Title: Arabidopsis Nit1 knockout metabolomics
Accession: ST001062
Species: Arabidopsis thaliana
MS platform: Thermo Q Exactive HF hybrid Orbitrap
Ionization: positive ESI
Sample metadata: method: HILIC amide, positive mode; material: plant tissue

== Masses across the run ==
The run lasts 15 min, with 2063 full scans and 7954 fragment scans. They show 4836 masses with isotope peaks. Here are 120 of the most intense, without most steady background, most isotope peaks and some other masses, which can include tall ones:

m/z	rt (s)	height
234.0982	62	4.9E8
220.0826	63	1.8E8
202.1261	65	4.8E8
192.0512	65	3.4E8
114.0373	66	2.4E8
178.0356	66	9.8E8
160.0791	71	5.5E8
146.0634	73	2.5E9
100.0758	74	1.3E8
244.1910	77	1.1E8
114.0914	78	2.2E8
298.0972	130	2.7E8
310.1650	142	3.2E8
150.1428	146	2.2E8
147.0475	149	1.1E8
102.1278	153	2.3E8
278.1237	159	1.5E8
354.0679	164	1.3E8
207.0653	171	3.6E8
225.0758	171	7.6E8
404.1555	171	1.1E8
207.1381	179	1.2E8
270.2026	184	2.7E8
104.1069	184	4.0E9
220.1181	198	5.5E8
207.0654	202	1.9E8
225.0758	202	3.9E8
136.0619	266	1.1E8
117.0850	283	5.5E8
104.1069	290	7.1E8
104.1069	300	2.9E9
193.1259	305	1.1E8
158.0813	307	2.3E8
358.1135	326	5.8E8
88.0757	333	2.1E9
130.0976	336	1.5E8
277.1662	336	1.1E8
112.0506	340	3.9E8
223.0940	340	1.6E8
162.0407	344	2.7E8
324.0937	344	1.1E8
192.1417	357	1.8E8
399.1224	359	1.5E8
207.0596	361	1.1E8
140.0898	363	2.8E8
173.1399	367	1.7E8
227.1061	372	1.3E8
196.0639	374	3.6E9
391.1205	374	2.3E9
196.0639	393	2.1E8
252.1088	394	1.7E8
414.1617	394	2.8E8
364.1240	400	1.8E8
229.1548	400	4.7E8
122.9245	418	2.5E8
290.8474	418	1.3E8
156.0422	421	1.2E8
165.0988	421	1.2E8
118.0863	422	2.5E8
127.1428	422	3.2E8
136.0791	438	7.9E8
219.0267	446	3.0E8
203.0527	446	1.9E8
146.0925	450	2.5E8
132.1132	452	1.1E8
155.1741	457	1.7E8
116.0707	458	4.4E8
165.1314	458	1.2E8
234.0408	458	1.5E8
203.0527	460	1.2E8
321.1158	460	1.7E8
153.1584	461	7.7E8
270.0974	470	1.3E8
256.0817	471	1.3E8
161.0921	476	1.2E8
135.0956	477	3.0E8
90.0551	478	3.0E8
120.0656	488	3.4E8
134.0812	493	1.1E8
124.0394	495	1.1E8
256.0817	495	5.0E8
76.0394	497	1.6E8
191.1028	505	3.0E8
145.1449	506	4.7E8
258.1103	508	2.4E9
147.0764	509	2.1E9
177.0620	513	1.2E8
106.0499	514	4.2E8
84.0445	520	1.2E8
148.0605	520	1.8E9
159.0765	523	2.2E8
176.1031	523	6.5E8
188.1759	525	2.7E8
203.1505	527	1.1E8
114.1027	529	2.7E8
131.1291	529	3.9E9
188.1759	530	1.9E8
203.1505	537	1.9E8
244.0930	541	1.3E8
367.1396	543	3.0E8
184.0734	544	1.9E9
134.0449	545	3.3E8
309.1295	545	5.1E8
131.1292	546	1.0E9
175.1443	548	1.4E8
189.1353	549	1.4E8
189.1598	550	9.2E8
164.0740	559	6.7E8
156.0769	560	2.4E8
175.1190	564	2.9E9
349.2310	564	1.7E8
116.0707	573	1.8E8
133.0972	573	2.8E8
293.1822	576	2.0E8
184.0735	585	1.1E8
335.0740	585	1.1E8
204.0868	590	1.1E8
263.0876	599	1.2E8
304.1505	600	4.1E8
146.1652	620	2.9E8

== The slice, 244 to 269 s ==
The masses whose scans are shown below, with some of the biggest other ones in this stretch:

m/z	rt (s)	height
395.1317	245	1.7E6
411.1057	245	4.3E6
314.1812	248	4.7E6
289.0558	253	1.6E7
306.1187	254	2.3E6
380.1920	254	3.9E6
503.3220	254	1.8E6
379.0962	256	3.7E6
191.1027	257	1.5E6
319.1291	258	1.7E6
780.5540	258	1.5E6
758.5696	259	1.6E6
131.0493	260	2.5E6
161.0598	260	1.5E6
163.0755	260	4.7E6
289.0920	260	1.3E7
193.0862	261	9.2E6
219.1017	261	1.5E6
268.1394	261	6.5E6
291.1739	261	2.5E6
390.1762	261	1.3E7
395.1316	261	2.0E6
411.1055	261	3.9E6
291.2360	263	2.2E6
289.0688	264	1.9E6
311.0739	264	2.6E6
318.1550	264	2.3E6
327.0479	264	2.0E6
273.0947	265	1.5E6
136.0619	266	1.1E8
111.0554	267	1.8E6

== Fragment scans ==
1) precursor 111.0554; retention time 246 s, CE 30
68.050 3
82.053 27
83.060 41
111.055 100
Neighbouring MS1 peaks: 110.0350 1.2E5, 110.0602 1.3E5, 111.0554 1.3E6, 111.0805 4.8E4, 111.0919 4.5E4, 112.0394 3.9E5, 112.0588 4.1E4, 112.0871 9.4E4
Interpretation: Precursor loses CO to 83.060. Tentatively Imidazole-4-acetaldehyde, O=CCc1c[nH]cn1 (C5H6N2O, [M+H]+). Estimated probability 0.68.
Structure candidates for C5H6N2O [M+H]+, most likely first:
- Imidazole-4-acetaldehyde, O=CCc1c[nH]cn1: 68%
- other: 32%

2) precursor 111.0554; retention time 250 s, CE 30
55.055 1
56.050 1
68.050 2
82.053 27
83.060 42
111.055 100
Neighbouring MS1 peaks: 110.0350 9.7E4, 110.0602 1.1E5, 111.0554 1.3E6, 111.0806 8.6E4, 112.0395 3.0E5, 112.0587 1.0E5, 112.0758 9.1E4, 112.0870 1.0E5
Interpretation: Precursor loses CO to 83.060. Tentatively Imidazole-4-acetaldehyde, O=CCc1c[nH]cn1 (C5H6N2O, [M+H]+). Estimated probability 0.68.
Structure candidates for C5H6N2O [M+H]+, most likely first:
- Imidazole-4-acetaldehyde, O=CCc1c[nH]cn1: 68%
- other: 32%

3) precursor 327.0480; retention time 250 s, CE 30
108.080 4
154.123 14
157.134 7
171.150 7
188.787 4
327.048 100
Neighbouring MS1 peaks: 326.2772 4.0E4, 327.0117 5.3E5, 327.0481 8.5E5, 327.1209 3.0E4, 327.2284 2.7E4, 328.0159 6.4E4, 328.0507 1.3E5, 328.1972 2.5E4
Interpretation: Composition C12H16KO8+; not identified further. Another ion of the same compound would help confirm this.

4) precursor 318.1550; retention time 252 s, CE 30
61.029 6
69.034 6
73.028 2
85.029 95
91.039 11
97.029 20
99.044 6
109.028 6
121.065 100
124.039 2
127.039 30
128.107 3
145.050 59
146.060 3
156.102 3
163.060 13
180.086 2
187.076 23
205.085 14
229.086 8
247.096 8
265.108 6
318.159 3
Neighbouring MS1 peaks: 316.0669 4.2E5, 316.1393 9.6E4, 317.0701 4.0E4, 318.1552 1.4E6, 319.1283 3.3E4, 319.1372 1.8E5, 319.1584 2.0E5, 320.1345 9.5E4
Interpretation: [M+NH4]+ of C14H20O7; a weak lead is Salidroside, OCC1OC(OCCc2ccc(O)cc2)C(O)C(O)C1O or something close to it. Estimated probability 0.69.

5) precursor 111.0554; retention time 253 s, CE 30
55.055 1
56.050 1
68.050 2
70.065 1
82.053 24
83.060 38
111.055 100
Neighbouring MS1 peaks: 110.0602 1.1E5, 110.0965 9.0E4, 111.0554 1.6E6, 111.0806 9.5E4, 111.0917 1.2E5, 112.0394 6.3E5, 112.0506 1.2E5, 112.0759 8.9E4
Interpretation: Precursor loses CO to 83.060. Tentatively Imidazole-4-acetaldehyde, O=CCc1c[nH]cn1 (C5H6N2O, [M+H]+). Estimated probability 0.68.
Structure candidates for C5H6N2O [M+H]+, most likely first:
- Imidazole-4-acetaldehyde, O=CCc1c[nH]cn1: 68%
- other: 32%

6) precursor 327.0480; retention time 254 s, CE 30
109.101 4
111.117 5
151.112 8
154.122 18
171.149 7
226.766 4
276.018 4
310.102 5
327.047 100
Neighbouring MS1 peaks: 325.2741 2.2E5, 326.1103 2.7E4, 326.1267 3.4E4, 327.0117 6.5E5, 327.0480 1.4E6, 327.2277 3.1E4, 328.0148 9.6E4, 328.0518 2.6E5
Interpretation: Composition C12H16KO8+; not identified further. Another ion of the same compound would help confirm this.

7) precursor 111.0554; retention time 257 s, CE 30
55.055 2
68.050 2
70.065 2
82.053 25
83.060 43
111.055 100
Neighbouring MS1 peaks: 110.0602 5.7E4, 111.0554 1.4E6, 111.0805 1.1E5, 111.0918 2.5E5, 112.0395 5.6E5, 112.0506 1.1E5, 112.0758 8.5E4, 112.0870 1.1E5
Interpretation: Precursor loses CO to 83.060. Tentatively Imidazole-4-acetaldehyde, O=CCc1c[nH]cn1 (C5H6N2O, [M+H]+). Estimated probability 0.67. Likely class: Azoles.
Structure candidates for C5H6N2O [M+H]+, most likely first:
- Imidazole-4-acetaldehyde, O=CCc1c[nH]cn1: 67%
- other: 33%

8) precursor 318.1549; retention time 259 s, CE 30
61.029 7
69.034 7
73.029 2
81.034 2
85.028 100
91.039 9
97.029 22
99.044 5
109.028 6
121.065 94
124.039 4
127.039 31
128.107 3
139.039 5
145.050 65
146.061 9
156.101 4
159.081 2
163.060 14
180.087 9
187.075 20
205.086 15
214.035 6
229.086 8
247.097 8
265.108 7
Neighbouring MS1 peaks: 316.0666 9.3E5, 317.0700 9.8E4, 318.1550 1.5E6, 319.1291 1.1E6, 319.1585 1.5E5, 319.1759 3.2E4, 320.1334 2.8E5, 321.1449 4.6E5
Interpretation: [M+NH4]+ of C14H20O7; a weak lead is Salidroside, OCC1OC(OCCc2ccc(O)cc2)C(O)C(O)C1O or something close to it. Estimated probability 0.69.

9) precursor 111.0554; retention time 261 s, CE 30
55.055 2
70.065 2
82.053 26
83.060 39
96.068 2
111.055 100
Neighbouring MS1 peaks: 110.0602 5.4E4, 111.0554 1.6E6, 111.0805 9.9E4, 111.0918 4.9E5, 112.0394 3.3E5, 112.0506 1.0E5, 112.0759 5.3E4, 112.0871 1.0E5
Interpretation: Precursor loses CO to 83.060. Tentatively Imidazole-4-acetaldehyde, O=CCc1c[nH]cn1 (C5H6N2O, [M+H]+). Estimated probability 0.67. Likely class: Azoles.
Structure candidates for C5H6N2O [M+H]+, most likely first:
- Imidazole-4-acetaldehyde, O=CCc1c[nH]cn1: 67%
- other: 33%

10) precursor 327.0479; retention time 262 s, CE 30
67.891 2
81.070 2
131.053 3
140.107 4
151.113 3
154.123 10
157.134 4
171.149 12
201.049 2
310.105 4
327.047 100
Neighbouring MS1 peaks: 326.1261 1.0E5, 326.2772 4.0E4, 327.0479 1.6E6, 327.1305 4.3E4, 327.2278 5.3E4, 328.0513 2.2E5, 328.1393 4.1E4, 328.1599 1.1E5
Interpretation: Composition C12H16KO8+; not identified further. Another ion of the same compound would help confirm this.

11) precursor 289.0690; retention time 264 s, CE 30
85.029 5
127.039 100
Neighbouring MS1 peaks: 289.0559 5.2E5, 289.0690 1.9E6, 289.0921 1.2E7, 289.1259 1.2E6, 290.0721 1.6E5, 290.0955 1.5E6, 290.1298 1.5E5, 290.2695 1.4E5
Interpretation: Likely formula C10H18O7 ([M+K]+, ion C10H18KO7+). Another ion of the same compound would help confirm this. Estimated probability 0.85. The spectrum may be mixed.

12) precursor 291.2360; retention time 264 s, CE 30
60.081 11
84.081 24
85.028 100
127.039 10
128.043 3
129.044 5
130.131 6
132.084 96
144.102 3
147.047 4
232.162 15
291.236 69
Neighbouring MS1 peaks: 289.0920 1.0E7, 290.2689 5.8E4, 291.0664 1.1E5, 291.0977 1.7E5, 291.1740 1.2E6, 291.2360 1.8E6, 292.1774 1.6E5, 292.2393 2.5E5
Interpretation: Precursor loses C3H9N to 232.162. Low-mass fragments fit 85.028 C4H5O2+, 84.081 C5H10N+, 60.081 C3H10N+. Formula: undetermined. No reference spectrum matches.

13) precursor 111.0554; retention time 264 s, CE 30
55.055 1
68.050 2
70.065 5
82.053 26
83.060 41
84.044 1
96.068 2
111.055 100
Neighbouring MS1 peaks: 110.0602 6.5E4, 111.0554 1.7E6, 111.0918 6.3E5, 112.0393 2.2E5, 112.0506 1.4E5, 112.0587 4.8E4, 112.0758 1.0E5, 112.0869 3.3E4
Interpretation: Precursor loses CO to 83.060. Likely Imidazole-4-acetaldehyde, O=CCc1c[nH]cn1 (C5H6N2O, [M+H]+). Estimated probability 0.73.
Structure candidates for C5H6N2O [M+H]+, most likely first:
- Imidazole-4-acetaldehyde, O=CCc1c[nH]cn1: 73%
- other: 27%

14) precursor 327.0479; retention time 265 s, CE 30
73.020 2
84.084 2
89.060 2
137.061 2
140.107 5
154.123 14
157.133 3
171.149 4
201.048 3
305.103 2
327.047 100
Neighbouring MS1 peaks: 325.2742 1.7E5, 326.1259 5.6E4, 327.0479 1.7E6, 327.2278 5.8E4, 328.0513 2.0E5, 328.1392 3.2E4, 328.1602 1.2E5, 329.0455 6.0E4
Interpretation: Composition C12H16KO8+; not identified further. Another ion of the same compound would help confirm this.

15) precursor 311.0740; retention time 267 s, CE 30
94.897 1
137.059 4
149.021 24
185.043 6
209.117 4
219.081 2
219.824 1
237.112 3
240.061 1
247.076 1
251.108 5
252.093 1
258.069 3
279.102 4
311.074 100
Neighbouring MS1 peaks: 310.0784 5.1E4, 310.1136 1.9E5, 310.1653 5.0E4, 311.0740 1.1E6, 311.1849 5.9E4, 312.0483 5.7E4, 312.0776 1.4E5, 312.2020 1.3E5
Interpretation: Likely formula C12H16O8 ([M+Na]+, ion C12H16NaO8+). Estimated probability 0.97.
Structure candidates for C12H16O8 [M+Na]+, most likely first:
- Cc1occc(=O)c1OC1OC(CO)C(O)C(O)C1O: 19%
- Glucosylisomaltol, CC(=O)c1occc1OC1OC(CO)C(O)C(O)C1O: 5%
- other: 76%

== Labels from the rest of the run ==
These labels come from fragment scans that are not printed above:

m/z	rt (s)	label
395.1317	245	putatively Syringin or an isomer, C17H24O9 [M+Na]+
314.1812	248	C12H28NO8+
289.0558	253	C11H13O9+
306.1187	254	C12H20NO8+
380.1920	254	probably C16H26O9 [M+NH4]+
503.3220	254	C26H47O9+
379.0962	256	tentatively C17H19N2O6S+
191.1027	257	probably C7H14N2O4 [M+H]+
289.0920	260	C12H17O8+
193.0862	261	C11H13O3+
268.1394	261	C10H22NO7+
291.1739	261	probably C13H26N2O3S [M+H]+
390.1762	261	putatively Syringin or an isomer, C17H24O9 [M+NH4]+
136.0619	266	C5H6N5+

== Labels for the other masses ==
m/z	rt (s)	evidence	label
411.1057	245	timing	probably [M+K]+ of the molecule that gives 395.1317 (putatively Syringin or an isomer)
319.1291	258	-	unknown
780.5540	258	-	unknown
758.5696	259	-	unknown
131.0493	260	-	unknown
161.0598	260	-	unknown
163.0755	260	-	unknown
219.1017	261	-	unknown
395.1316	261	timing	probably [M+Na]+ of the molecule that gives 390.1762 (putatively Syringin or an isomer)
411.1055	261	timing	probably [M+K]+ of the molecule that gives 390.1762 (putatively Syringin or an isomer)
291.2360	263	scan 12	unknown
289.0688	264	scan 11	probably C10H18O7 [M+K]+ (the spectrum may be mixed)
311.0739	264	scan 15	probably C12H16O8 [M+Na]+
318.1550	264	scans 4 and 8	tentatively Salidroside or an isomer, C14H20O7 [M+NH4]+
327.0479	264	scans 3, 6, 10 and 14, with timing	probably [M+K]+ of the molecule that gives 311.0739 (C12H16O8)
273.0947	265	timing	probably [M+Na]+ of the molecule that gives 289.0688 (C10H18O7)
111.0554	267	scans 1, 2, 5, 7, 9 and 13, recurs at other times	likely Imidazole-4-acetaldehyde, C5H6N2O [M+H]+ (perhaps background, or a peak's tail)

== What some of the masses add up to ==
- At 245 s, 2 masses probably come from one molecule, putatively Syringin or an isomer (C17H24O9): 395.1317 [M+Na]+ and 411.1057 [M+K]+.
- At 261 s, 3 masses probably come from one molecule, putatively Syringin or an isomer (C17H24O9): 390.1762 [M+NH4]+, 395.1316 [M+Na]+ and 411.1055 [M+K]+.
- At 264 s, 2 masses probably come from one molecule, C12H16O8: 311.0739 [M+Na]+ and 327.0479 [M+K]+.
- At 264 s, 2 masses probably come from one molecule, C10H18O7: 289.0688 [M+K]+ and 273.0947 [M+Na]+.